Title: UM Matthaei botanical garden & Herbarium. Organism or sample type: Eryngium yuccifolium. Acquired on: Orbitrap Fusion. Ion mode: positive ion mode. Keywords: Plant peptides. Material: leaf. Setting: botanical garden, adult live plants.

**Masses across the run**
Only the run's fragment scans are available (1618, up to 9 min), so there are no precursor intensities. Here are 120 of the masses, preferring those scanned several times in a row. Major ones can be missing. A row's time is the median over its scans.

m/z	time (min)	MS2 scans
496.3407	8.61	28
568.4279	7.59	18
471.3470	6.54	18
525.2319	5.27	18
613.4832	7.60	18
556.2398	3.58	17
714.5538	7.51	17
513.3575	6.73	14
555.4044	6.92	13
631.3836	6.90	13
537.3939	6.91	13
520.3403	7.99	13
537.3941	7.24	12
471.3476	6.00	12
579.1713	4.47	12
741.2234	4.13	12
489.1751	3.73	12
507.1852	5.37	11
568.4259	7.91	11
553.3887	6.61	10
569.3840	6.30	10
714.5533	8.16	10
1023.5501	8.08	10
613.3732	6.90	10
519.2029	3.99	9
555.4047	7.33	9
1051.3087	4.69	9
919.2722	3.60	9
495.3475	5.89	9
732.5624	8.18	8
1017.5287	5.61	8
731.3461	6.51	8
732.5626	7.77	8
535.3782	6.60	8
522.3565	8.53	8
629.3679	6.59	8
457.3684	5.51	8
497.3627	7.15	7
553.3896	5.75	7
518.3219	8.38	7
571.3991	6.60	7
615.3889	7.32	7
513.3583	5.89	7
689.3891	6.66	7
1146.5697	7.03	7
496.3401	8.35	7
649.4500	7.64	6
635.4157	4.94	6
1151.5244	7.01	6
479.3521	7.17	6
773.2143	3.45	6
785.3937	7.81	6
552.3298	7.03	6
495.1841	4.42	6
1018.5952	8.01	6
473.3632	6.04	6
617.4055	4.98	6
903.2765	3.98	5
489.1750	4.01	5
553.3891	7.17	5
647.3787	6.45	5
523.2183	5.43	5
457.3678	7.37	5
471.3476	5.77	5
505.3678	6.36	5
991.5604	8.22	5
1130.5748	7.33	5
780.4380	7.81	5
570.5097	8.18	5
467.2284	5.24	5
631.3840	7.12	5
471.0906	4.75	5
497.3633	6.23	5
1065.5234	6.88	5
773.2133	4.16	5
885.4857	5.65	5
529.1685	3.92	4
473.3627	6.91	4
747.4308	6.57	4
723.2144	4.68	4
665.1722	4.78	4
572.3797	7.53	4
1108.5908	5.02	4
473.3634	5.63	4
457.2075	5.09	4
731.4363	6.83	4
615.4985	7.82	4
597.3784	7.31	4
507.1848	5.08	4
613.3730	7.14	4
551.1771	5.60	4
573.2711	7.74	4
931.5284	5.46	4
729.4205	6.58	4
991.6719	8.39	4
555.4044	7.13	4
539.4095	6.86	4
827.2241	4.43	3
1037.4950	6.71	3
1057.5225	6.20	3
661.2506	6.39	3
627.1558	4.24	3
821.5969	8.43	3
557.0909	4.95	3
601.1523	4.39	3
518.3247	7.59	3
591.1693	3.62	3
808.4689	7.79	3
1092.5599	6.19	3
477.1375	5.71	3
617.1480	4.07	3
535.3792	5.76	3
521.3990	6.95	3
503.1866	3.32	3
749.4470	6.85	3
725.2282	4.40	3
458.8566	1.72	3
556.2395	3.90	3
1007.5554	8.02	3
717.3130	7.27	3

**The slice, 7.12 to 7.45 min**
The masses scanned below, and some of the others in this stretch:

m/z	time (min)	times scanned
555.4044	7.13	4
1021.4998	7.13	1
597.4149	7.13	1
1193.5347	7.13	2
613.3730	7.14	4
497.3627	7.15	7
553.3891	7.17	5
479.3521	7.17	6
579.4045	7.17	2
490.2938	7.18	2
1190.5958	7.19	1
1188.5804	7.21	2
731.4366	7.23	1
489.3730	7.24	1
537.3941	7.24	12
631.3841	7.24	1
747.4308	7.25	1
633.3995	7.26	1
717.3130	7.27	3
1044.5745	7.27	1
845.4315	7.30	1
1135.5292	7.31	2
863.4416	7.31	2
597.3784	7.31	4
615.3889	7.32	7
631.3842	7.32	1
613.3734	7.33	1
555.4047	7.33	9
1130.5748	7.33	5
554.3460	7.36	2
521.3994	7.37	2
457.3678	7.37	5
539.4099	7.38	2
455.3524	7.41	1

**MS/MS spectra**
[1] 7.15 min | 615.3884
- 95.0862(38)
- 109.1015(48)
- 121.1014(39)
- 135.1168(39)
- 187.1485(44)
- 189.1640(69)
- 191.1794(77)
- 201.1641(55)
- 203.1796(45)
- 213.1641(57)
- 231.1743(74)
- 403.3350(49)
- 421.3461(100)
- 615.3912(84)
Composition C36H55O8+; not identified further. (p = 1.00)

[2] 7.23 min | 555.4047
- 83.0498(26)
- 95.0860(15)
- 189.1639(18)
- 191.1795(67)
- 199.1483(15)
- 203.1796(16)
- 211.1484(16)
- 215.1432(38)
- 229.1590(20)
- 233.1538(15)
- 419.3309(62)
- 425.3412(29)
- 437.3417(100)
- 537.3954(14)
Composition C35H55O5+; not identified further. (p = 1.00)

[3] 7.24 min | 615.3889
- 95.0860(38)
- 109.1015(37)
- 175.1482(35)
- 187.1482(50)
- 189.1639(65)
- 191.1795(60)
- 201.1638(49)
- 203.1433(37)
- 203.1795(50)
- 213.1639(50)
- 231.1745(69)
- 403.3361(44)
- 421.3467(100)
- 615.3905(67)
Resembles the [M+H]+ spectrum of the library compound (CC(=O)OCC1(C)C(OC(C)=O)CCC2(C)CC3CCC4=C(CC(=O)C5C4(C)CCC(OC(C)=O)C5(C)C)CC3(C)CC21, m/z 599.3942); the precursor differs by +O. (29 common, 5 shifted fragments) So [M+H]+ of C36H54O8. Treat the relationship as a lead only.

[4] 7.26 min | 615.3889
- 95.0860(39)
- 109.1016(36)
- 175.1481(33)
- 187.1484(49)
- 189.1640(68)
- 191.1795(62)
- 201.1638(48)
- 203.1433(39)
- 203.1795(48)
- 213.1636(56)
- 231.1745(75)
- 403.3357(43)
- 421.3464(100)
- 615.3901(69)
Level 3: related to the [M+H]+ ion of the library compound, CC(=O)OCC1(C)C(OC(C)=O)CCC2(C)CC3CCC4=C(CC(=O)C5C4(C)CCC(OC(C)=O)C5(C)C)CC3(C)CC21, with +O (+15.9949 Da). (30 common, 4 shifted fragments) So [M+H]+ of C36H54O8. Treat the relationship as a lead only.

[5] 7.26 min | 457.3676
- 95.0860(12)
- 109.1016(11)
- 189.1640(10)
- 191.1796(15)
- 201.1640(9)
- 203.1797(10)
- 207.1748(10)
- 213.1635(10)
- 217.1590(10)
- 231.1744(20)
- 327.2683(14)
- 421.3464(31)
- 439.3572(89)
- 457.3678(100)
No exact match. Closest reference: Panaxadiol, CC1(C)CCCC(C)(C2CCC3(C)C2C(O)CC2C4(C)CCC(O)C(C)(C)C4CCC23C)O1 ([M+H-H2O]+ 443.3884), shifted by +13.9793 (+O -H2). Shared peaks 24, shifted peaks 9. Ion formula C30H49O3+. Treat the relationship as a lead only.

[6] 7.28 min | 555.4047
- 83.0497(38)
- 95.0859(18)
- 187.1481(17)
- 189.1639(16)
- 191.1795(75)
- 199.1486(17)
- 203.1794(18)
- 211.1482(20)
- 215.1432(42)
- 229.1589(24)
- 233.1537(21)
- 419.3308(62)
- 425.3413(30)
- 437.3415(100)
Composition C35H55O5+; not identified further. (p = 1.00)

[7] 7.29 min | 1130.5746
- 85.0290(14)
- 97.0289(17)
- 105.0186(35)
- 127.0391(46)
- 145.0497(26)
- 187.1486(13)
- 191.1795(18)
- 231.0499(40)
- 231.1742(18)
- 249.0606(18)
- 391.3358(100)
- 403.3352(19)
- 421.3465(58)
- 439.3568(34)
C55H88NO23+; most likely C55H84O23 as [M+NH4]+. No structure assigned. (p = 0.91)

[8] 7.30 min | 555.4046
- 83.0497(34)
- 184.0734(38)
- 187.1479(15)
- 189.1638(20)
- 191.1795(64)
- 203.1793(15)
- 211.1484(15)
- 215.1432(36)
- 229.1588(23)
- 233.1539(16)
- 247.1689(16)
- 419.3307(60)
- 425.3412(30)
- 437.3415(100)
Level 4: C35H55O5+.

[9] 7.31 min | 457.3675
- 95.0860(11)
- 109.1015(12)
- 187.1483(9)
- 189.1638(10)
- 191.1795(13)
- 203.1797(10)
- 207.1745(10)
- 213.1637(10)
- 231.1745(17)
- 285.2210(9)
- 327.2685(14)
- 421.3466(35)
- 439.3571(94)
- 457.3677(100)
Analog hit: Protopanaxadiol | CC(C)=CCCC(C)(O)C1CCC2(C)C1C(O)CC1C3(C)CCC(O)C(C)(C)C3CCC12C | [M+H-H2O]+ | delta +13.9793 | +O -H2. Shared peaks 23, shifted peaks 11. Ion formula C30H49O3+. The link is tentative.

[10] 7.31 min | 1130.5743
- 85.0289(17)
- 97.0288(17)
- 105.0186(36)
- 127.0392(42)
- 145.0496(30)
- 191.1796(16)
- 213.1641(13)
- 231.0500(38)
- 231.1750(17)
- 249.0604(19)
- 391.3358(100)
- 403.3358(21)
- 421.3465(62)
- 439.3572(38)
C55H88NO23+; most likely C55H84O23 as [M+NH4]+. No structure assigned. (p = 0.91)

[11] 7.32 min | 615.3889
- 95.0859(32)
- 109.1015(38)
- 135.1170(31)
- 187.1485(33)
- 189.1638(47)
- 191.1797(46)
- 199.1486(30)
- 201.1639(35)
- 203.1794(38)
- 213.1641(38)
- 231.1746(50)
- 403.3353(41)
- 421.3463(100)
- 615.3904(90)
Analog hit: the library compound | CC(=O)OCC1(C)C(OC(C)=O)CCC2(C)CC3CCC4=C(CC(=O)C5C4(C)CCC(OC(C)=O)C5(C)C)CC3(C)CC21 | [M+H]+ | delta +15.9949 | +O. 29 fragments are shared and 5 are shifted. So [M+H]+ of C36H54O8. Treat the relationship as a lead only.

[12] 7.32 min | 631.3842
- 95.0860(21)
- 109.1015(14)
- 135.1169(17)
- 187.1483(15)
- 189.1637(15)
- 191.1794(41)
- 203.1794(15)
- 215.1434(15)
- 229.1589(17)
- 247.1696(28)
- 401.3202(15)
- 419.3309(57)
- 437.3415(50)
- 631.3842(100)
Composition C36H55O9+; not identified further. (p = 0.99)

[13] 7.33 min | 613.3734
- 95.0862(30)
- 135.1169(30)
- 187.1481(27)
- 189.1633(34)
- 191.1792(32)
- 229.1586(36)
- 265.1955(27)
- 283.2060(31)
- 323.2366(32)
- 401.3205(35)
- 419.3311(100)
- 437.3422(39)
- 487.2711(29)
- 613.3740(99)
Composition C36H53O8+; not identified further. (p = 0.93)

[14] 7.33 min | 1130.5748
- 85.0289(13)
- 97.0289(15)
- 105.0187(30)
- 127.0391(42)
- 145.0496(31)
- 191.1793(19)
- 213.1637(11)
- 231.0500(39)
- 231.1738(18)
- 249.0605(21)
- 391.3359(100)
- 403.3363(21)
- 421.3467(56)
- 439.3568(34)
C55H88NO23+; most likely C55H84O23 as [M+NH4]+. No structure assigned. (p = 0.91)

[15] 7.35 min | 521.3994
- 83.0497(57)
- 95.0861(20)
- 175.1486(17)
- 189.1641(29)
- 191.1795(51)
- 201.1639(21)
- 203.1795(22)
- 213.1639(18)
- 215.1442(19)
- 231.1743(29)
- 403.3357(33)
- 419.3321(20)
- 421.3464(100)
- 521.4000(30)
Composition C35H53O3+; not identified further. (p = 0.95)

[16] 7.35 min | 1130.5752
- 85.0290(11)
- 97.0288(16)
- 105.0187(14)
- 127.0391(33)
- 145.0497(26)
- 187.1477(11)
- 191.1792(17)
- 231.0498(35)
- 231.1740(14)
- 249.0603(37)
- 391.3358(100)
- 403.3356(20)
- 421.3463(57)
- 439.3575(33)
C55H88NO23+; most likely C55H84O23 as [M+NH4]+. No structure assigned. (p = 0.91)

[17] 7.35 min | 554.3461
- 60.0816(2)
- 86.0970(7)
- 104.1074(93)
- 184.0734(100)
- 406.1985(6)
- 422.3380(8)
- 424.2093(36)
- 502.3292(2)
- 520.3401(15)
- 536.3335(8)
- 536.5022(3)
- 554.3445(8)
Tentatively the lipid PC 18:0;O (C26H52NO9P, [M+H]+). (p = 0.89)

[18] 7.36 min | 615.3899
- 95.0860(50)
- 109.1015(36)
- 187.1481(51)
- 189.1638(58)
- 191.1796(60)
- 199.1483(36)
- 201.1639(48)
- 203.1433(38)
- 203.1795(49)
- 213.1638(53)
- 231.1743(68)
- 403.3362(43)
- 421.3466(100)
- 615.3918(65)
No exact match. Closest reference: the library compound, CC(=O)OCC1(C)C(OC(C)=O)CCC2(C)CC3CCC4=C(CC(=O)C5C4(C)CCC(OC(C)=O)C5(C)C)CC3(C)CC21 ([M+H]+ 599.3942), shifted by +15.9949 (+O). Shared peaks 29, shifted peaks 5. Likely C36H54O8, observed as [M+H]+. The scaffold is a hypothesis.

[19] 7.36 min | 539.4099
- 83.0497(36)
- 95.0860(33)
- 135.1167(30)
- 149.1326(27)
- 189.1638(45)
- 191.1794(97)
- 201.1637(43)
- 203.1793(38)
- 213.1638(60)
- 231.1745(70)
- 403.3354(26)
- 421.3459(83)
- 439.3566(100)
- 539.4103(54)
Composition C35H55O4+; not identified further. (p = 1.00)

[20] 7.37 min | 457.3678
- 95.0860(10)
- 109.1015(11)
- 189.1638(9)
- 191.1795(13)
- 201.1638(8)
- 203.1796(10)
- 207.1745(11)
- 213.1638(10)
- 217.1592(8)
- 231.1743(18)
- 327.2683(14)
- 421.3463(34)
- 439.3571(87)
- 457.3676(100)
Level 3: related to the [M+H-H2O]+ ion of Protopanaxadiol, CC(C)=CCCC(C)(O)C1CCC2(C)C1C(O)CC1C3(C)CCC(O)C(C)(C)C3CCC12C, with +O -H2 (+13.9793 Da). 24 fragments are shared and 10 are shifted. Ion formula C30H49O3+. The scaffold is a hypothesis.

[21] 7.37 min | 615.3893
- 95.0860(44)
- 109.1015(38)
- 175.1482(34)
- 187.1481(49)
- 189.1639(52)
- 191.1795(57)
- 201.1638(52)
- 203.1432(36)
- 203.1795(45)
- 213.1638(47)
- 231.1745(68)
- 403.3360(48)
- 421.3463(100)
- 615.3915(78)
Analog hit: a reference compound | CC(=O)OCC1(C)C(OC(C)=O)CCC2(C)CC3CCC4=C(CC(=O)C5C4(C)CCC(OC(C)=O)C5(C)C)CC3(C)CC21 | [M+H]+ | delta +15.9949 | +O. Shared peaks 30, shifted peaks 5. Formula C36H54O8, [M+H]+. Treat the relationship as a lead only.

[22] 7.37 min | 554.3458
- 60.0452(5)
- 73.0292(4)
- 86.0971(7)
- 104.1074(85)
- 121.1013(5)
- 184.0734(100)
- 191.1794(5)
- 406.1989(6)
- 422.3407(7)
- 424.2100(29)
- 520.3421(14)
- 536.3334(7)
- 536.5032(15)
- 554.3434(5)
Tentatively the lipid PC 18:0;O (C26H52NO9P, [M+H]+). (p = 0.86)

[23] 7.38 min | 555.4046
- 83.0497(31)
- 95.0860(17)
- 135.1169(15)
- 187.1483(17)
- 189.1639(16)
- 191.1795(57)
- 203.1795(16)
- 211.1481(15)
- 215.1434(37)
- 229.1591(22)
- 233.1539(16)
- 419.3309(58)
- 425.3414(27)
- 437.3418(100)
Composition C35H55O5+; not identified further. (p = 1.00) Likely class: Prenol lipids.

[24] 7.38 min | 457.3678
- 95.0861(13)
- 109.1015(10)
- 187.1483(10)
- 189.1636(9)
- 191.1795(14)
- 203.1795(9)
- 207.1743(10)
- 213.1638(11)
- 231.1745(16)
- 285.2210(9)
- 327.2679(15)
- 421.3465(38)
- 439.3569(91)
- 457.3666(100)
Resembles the [M+H-H2O]+ spectrum of Protopanaxadiol (CC(C)=CCCC(C)(O)C1CCC2(C)C1C(O)CC1C3(C)CCC(O)C(C)(C)C3CCC12C, m/z 443.3884); the precursor differs by +O -H2. 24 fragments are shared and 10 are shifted. Ion formula C30H49O3+. Treat the relationship as a lead only.

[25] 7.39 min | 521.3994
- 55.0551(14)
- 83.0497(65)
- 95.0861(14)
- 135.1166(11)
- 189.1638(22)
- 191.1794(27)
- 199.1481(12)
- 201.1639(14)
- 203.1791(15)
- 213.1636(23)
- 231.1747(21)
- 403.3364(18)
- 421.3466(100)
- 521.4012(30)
Composition C35H53O3+; not identified further. (p = 0.95)

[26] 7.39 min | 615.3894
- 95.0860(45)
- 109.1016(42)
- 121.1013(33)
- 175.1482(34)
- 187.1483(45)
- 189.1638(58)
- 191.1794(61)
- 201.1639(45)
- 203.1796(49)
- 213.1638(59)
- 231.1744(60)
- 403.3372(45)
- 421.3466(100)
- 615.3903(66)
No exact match. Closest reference: a known compound, CC(=O)OCC1(C)C(OC(C)=O)CCC2(C)CC3CCC4=C(CC(=O)C5C4(C)CCC(OC(C)=O)C5(C)C)CC3(C)CC21 ([M+H]+ 599.3942), shifted by +15.9949 (+O). 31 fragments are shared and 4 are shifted. So [M+H]+ of C36H54O8. The formula is firmer than the structure.

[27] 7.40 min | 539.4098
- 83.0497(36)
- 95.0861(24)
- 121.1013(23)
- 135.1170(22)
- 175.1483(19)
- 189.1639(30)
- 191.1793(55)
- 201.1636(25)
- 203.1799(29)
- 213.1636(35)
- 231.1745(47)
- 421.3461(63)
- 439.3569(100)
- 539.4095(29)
Composition C35H55O4+; not identified further. (p = 1.00) Likely class: Prenol lipids.

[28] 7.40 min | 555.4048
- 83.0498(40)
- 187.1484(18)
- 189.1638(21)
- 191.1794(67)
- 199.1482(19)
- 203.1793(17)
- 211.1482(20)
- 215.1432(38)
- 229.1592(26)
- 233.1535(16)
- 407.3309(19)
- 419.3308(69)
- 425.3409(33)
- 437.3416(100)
Composition C35H55O5+; not identified further. (p = 1.00) Likely class: Prenol lipids.

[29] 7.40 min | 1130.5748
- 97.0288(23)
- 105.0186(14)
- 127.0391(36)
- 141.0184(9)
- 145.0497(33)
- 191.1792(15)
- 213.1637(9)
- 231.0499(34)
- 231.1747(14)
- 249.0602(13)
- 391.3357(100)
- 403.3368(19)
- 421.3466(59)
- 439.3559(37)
C55H88NO23+; most likely C55H84O23 as [M+NH4]+. No structure assigned. (p = 0.91)

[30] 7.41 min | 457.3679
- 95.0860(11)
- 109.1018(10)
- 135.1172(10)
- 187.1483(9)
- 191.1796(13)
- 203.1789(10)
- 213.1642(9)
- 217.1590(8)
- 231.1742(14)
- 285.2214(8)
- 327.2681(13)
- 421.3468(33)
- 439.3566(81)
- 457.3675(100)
Neutral losses: 2 H2O to 421.3468. Composition C30H49O3+; not identified further. (p = 1.00)

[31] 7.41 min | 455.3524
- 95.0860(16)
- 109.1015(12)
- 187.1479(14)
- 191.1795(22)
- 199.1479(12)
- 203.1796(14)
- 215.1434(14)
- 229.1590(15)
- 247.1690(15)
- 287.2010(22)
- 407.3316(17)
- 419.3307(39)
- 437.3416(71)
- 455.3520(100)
Composition C30H47O3+; not identified further. (p = 1.00) Likely class: Prenol lipids. May be an in-source fragment.

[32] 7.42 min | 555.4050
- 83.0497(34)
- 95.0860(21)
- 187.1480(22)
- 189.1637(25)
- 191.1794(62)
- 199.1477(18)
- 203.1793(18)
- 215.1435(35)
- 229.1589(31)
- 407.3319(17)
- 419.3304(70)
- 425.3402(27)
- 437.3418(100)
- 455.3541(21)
C35H55O5+; most likely C35H54O5 as [M+H]+. No structure assigned. (p = 0.91) Likely class: Prenol lipids.

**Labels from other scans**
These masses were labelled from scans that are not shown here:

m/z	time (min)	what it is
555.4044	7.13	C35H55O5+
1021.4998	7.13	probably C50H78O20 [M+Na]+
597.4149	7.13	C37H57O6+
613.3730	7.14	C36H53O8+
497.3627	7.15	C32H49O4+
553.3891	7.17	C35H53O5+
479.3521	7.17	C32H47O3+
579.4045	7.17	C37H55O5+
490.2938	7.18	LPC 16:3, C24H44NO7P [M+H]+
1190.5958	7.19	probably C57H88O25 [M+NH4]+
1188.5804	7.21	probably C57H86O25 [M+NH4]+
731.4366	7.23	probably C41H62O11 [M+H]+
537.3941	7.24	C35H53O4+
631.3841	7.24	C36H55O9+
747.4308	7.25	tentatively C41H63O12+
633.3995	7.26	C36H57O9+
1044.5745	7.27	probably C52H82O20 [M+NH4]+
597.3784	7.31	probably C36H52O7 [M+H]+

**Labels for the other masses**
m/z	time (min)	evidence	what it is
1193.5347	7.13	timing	probably [M+Na]+ of the molecule that gives 1188.5804 (C57H86O25)
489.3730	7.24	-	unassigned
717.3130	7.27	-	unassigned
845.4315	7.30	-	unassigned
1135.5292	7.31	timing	probably [M+Na]+ of the molecule that gives 1130.5748 (C55H84O23)
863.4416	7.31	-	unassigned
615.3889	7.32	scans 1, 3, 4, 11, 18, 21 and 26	probably C36H54O8 [M+H]+
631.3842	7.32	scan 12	C36H55O9+
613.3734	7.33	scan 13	C36H53O8+
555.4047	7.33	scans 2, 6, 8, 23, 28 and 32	probably C35H54O5 [M+H]+
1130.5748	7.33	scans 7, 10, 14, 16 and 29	probably C55H84O23 [M+NH4]+
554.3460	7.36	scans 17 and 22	tentatively PC 18:0;O, C26H52NO9P [M+H]+
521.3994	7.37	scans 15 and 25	C35H53O3+
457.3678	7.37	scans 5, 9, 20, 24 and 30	C30H49O3+
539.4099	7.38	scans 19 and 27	C35H55O4+
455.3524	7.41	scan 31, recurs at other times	C30H47O3+ (perhaps background, or a peak's tail)

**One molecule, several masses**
- At 7.21 min, 2 masses probably come from one molecule, C57H86O25: 1188.5804 [M+NH4]+ and 1193.5347 [M+Na]+.
- At 7.33 min, 2 masses probably come from one molecule, C55H84O23: 1130.5748 [M+NH4]+ and 1135.5292 [M+Na]+.